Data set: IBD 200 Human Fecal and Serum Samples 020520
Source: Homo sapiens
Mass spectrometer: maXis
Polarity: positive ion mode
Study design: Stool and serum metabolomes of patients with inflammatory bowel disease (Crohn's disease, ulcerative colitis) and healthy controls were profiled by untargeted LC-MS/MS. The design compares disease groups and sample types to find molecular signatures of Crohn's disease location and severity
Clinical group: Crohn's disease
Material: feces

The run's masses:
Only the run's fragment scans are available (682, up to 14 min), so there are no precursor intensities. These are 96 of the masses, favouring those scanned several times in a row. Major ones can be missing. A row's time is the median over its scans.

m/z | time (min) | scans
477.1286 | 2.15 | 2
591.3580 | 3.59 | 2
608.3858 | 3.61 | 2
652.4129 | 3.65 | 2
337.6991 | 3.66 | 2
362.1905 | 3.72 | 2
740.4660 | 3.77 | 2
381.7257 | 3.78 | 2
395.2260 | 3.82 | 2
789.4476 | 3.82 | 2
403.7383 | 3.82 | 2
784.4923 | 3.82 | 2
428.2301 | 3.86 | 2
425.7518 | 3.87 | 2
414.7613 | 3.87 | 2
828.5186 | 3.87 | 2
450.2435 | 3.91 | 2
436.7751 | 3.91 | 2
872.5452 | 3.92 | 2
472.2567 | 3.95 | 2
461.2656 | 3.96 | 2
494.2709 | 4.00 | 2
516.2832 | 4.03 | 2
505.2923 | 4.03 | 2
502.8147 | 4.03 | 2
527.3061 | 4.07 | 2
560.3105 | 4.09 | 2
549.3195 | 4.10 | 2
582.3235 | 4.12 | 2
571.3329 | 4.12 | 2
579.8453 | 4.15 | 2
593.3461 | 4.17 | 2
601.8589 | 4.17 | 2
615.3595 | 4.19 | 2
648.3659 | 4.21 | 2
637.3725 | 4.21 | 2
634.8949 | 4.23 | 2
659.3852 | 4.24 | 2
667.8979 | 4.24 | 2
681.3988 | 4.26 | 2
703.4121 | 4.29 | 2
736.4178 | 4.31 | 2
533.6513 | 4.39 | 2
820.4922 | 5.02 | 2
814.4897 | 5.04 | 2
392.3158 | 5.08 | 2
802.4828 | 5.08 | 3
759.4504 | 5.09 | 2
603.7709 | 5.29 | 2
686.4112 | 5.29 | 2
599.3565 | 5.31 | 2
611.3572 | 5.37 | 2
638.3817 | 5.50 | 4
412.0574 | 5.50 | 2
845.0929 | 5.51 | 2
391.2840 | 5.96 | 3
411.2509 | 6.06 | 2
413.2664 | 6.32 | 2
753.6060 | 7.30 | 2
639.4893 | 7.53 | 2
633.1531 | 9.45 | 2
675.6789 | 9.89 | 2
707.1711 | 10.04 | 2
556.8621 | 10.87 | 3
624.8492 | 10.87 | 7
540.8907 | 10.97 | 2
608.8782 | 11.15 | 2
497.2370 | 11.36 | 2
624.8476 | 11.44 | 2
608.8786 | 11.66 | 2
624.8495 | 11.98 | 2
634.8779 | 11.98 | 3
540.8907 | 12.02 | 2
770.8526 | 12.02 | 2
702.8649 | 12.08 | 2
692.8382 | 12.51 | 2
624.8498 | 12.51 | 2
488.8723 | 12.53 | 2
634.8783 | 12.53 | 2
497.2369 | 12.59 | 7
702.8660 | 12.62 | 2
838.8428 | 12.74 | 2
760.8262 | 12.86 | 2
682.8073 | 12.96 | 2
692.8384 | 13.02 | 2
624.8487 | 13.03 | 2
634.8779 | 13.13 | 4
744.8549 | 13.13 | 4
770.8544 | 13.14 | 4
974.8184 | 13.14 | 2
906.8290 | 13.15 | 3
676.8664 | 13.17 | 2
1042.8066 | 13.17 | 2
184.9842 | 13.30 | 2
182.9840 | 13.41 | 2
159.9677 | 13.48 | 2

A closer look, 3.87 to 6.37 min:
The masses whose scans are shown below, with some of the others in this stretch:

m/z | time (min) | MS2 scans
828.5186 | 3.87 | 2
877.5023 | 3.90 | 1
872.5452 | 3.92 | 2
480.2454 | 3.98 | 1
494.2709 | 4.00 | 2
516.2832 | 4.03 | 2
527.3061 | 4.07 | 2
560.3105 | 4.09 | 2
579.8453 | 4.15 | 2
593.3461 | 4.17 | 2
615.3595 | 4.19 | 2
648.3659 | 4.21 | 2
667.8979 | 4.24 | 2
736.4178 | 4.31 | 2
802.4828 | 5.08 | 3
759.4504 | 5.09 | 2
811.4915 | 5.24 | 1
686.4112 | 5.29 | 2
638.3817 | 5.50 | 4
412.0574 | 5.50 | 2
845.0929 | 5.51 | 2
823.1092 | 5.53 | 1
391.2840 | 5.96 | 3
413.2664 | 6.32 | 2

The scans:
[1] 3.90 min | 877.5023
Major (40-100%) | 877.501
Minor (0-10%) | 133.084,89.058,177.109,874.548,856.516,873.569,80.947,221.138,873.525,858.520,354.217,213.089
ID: Tentatively OCCOCCOCCOCCOCCOCCOCCOCCOCCOCCOCCOCCOCCOCCOCCOCCOCCOCCOCCO (C38H78O20, [M+Na]+). Likely class: Organooxygen compounds. Another ion of the same compound would help confirm this.
Assigned peaks: 89.058 = C4H9O2+

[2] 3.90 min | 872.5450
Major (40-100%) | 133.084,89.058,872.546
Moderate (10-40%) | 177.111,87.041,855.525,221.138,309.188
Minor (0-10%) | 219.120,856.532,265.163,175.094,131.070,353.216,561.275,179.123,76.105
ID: Elutes with scan 1, and the two masses fit one molecule, C38H78O20, as [M+Na]+ there and [M+NH4]+ here. Tentatively OCCOCCOCCOCCOCCOCCOCCOCCOCCOCCOCCOCCOCCOCCOCCOCCOCCOCCOCCO (C38H78O20, [M+NH4]+). Likely class: Organooxygen compounds.
Possible structures for C38H78O20 [M+NH4]+ (probability): 0.69 OCCOCCOCCOCCOCCOCCOCCOCCOCCOCCOCCOCCOCCOCCOCCOCCOCCOCCOCCO; 0.31 not listed
Assigned peaks: 309.188 = C14H29O7+; 265.163 = C12H25O6+; 219.120 = C10H19O5+; 175.094 = C8H15O4+; 89.058 = C4H9O2+; 87.041 = C4H7O2+

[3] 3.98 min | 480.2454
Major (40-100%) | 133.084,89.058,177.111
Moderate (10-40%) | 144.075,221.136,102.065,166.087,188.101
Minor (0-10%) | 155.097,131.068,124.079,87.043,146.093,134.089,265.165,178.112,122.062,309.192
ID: Ion formula probably C25H35N3NaO5+. Another ion of the same compound would help confirm this.
Assigned peaks: 102.065 = C3H8N3O+; 87.043 = C4H7O2+

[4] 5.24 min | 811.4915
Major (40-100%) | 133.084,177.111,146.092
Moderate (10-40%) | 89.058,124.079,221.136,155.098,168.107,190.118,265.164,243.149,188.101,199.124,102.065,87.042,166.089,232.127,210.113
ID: Ion formula probably C36H75O19+.
Possible structures for C36H74O19 [M+H]+ (probability): 0.49 OCCOCCOCCOCCOCCOCCOCCOCCOCCOCCOCCOCCOCCOCCOCCOCCOCCOCCO; 0.51 not listed
Assigned peaks: 265.164 = C12H25O6+; 89.058 = C4H9O2+; 87.042 = C4H7O2+

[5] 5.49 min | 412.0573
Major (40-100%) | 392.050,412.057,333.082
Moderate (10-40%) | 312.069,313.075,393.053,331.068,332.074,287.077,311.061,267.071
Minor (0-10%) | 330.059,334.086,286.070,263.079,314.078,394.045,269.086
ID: [M+H]+ of C17H12F3N3O4S, probably Carboxylic acid celecoxib, NS(=O)(=O)c1ccc(-n2nc(C(F)(F)F)cc2-c2ccc(C(=O)O)cc2)cc1. Likely class: Azoles.
Possible structures for C17H12F3N3O4S [M+H]+ (probability): 0.82 Carboxylic acid celecoxib, NS(=O)(=O)c1ccc(-n2nc(C(F)(F)F)cc2-c2ccc(C(=O)O)cc2)cc1; 0.18 not listed
Assigned peaks: 412.057 = precursor; 394.045 = C17H11F3N3O3S+ (H2O lost); 392.050 = C17H12F2N3O4S+ (HF lost); 333.082 = C17H12F3N2O2+ (*c1ccc(-n2nc(C(F)(F)F)cc2-c2ccc(C(=O)O)cc2)cc1); 330.059 = C17H13FNO3S+ (F2N2O lost); 286.070 = C16H13FNOS+ (CF2N2O3 lost)

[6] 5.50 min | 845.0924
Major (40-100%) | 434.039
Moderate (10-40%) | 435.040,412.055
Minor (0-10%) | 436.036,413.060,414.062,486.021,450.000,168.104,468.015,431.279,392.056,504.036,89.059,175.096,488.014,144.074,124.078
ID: Comes out with scan 5, and together they fit one molecule, C17H12F3N3O4S, as [M+H]+ there and [2M+Na]+ here. So this ion is probably C34H24F6N6NaO8S2+.

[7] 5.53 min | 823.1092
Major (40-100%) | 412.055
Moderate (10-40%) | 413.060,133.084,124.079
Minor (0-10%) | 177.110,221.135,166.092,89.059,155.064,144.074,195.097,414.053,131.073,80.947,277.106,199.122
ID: Appears at about the same time as scan 5, and together they fit one molecule, C17H12F3N3O4S, as [M+H]+ there and [2M+H]+ here. That would make the ion C34H25F6N6O8S2+.

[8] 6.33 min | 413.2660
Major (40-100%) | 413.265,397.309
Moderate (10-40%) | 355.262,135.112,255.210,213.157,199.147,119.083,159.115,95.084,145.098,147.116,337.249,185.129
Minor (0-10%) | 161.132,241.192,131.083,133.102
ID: Ion formula probably C24H38NaO4+. Likely class: Steroids and steroid derivatives.
Assigned peaks: 413.265 = precursor; 255.210 = C19H27+ (C5H11NaO4 lost); 199.147 = C15H19+; 161.132 = C12H17+; 159.115 = C12H15+; 147.116 = C11H15+

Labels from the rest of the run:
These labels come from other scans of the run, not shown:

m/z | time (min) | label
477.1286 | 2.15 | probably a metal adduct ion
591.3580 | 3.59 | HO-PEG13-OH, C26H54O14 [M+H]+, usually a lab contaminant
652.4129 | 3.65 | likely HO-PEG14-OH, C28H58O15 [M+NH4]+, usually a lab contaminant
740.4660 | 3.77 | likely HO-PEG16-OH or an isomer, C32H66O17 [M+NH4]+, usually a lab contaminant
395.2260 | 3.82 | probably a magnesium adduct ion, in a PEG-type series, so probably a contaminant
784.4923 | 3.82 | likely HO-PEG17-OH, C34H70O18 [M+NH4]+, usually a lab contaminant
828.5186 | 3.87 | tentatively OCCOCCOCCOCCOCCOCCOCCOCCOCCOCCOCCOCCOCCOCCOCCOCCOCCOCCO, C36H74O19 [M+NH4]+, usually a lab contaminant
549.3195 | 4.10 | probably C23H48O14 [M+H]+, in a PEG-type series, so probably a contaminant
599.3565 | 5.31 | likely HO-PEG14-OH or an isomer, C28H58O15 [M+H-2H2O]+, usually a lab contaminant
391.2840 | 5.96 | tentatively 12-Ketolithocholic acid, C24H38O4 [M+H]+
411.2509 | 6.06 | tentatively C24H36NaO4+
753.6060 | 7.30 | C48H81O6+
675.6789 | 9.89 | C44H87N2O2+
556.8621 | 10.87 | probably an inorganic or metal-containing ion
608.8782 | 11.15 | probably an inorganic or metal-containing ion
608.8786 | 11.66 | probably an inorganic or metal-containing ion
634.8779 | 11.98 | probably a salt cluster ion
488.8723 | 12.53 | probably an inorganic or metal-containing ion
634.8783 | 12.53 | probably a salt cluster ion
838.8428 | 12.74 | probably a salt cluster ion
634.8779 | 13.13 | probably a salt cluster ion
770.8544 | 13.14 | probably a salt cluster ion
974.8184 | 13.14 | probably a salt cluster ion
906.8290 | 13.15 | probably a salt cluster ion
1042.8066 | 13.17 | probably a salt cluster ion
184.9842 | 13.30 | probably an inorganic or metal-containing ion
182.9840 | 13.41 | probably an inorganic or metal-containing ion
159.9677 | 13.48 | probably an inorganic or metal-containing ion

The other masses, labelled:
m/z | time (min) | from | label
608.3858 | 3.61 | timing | probably [M+NH4]+ of the molecule that gives 591.3580 (HO-PEG13-OH), usually a lab contaminant
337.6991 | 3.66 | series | probably a PEG-type polymer or detergent, one of a series with steps of C2H4O
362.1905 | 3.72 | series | probably a PEG-type polymer or detergent, one of a series with steps of C2H4O
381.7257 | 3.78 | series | probably a PEG-type polymer or detergent, one of a series with steps of C2H4O
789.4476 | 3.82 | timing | probably [M+Na]+ of the molecule that gives 784.4923 (likely HO-PEG17-OH), usually a lab contaminant
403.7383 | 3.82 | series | probably a PEG-type polymer or detergent, one of a series with steps of C2H4O
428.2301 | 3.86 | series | probably a PEG-type polymer or detergent, one of a series with steps of C2H4O
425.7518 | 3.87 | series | probably a PEG-type polymer or detergent, one of a series with steps of C2H4O
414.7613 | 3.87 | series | probably a PEG-type polymer or detergent, one of a series with steps of C2H4O
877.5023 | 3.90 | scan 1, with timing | probably [M+Na]+ of the molecule that gives 872.5452 (C38H78O20), usually a lab contaminant
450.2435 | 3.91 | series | probably a PEG-type polymer or detergent, one of a series with steps of C2H4O
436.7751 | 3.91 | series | probably a PEG-type polymer or detergent, one of a series with steps of C2H4O
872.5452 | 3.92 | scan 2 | tentatively OCCOCCOCCOCCOCCOCCOCCOCCOCCOCCOCCOCCOCCOCCOCCOCCOCCOCCOCCO, C38H78O20 [M+NH4]+, usually a lab contaminant
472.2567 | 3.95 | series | probably a PEG-type polymer or detergent, one of a series with steps of C2H4O
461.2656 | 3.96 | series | probably a PEG-type polymer or detergent, one of a series with steps of C2H4O
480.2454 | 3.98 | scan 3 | tentatively C25H35N3NaO5+
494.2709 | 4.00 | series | probably a PEG-type polymer or detergent, one of a series with steps of C2H4O
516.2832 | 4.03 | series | probably a PEG-type polymer or detergent, one of a series with steps of C2H4O
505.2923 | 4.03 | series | probably a PEG-type polymer or detergent, one of a series with steps of C2H4O
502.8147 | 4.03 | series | probably a PEG-type polymer or detergent, one of a series with steps of C2H4O
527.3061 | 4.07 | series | probably a PEG-type polymer or detergent, one of a series with steps of C2H4O
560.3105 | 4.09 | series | probably a PEG-type polymer or detergent, one of a series with steps of C2H4O
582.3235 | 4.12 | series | probably a PEG-type polymer or detergent, one of a series with steps of C2H4O
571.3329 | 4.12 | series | probably a PEG-type polymer or detergent, one of a series with steps of C2H4O
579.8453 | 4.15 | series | probably a PEG-type polymer or detergent, one of a series with steps of C2H4O
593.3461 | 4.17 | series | probably a PEG-type polymer or detergent, one of a series with steps of C2H4O
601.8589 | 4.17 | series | probably a PEG-type polymer or detergent, one of a series with steps of C2H4O
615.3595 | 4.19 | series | probably a PEG-type polymer or detergent, one of a series with steps of C2H4O
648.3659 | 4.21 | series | probably a PEG-type polymer or detergent, one of a series with steps of C2H4O
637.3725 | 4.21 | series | probably a PEG-type polymer or detergent, one of a series with steps of C2H4O
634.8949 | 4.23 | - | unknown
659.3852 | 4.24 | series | probably a PEG-type polymer or detergent, one of a series with steps of C2H4O
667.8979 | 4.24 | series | probably a PEG-type polymer or detergent, one of a series with steps of C2H4O
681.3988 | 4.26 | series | probably a PEG-type polymer or detergent, one of a series with steps of C2H4O
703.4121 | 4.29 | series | probably a PEG-type polymer or detergent, one of a series with steps of C2H4O
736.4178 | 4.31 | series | probably a PEG-type polymer or detergent, one of a series with steps of C2H4O
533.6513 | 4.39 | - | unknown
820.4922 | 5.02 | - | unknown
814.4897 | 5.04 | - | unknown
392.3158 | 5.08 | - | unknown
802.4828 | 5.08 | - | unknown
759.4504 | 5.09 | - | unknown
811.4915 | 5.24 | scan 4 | tentatively C36H75O19+
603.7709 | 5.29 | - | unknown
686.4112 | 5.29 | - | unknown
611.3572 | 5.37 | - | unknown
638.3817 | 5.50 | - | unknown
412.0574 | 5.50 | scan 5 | likely Carboxylic acid celecoxib, C17H12F3N3O4S [M+H]+
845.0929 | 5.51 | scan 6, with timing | probably [2M+Na]+ of the molecule that gives 412.0574 (likely Carboxylic acid celecoxib)
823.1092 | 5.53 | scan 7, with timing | probably [2M+H]+ of the molecule that gives 412.0574 (likely Carboxylic acid celecoxib)
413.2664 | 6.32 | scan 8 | tentatively C24H38NaO4+
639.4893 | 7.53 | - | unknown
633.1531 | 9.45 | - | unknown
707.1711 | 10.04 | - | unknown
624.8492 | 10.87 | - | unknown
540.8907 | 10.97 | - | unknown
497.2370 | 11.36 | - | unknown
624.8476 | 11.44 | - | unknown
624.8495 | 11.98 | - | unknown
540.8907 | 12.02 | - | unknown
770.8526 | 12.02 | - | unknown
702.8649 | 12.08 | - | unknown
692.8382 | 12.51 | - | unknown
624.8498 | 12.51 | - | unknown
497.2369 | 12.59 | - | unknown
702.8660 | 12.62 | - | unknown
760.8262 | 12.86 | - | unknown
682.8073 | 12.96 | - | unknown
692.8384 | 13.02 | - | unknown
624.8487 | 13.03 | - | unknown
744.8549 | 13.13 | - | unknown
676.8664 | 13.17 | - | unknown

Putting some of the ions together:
- At 3.59 min, 2 masses probably come from one molecule, HO-PEG13-OH (C26H54O14), usually a lab contaminant: 591.3580 [M+H]+ and 608.3858 [M+NH4]+.
- At 3.82 min, 2 masses probably come from one molecule, likely HO-PEG17-OH (C34H70O18), usually a lab contaminant: 784.4923 [M+NH4]+ and 789.4476 [M+Na]+.
- At 3.92 min, 2 masses probably come from one molecule, tentatively OCCOCCOCCOCCOCCOCCOCCOCCOCCOCCOCCOCCOCCOCCOCCOCCOCCOCCOCCO (C38H78O20), usually a lab contaminant: 872.5452 [M+NH4]+ and 877.5023 [M+Na]+.
- At 5.50 min, 3 masses probably come from one molecule, likely Carboxylic acid celecoxib (C17H12F3N3O4S): 412.0574 [M+H]+, 823.1092 [2M+H]+ and 845.0929 [2M+Na]+.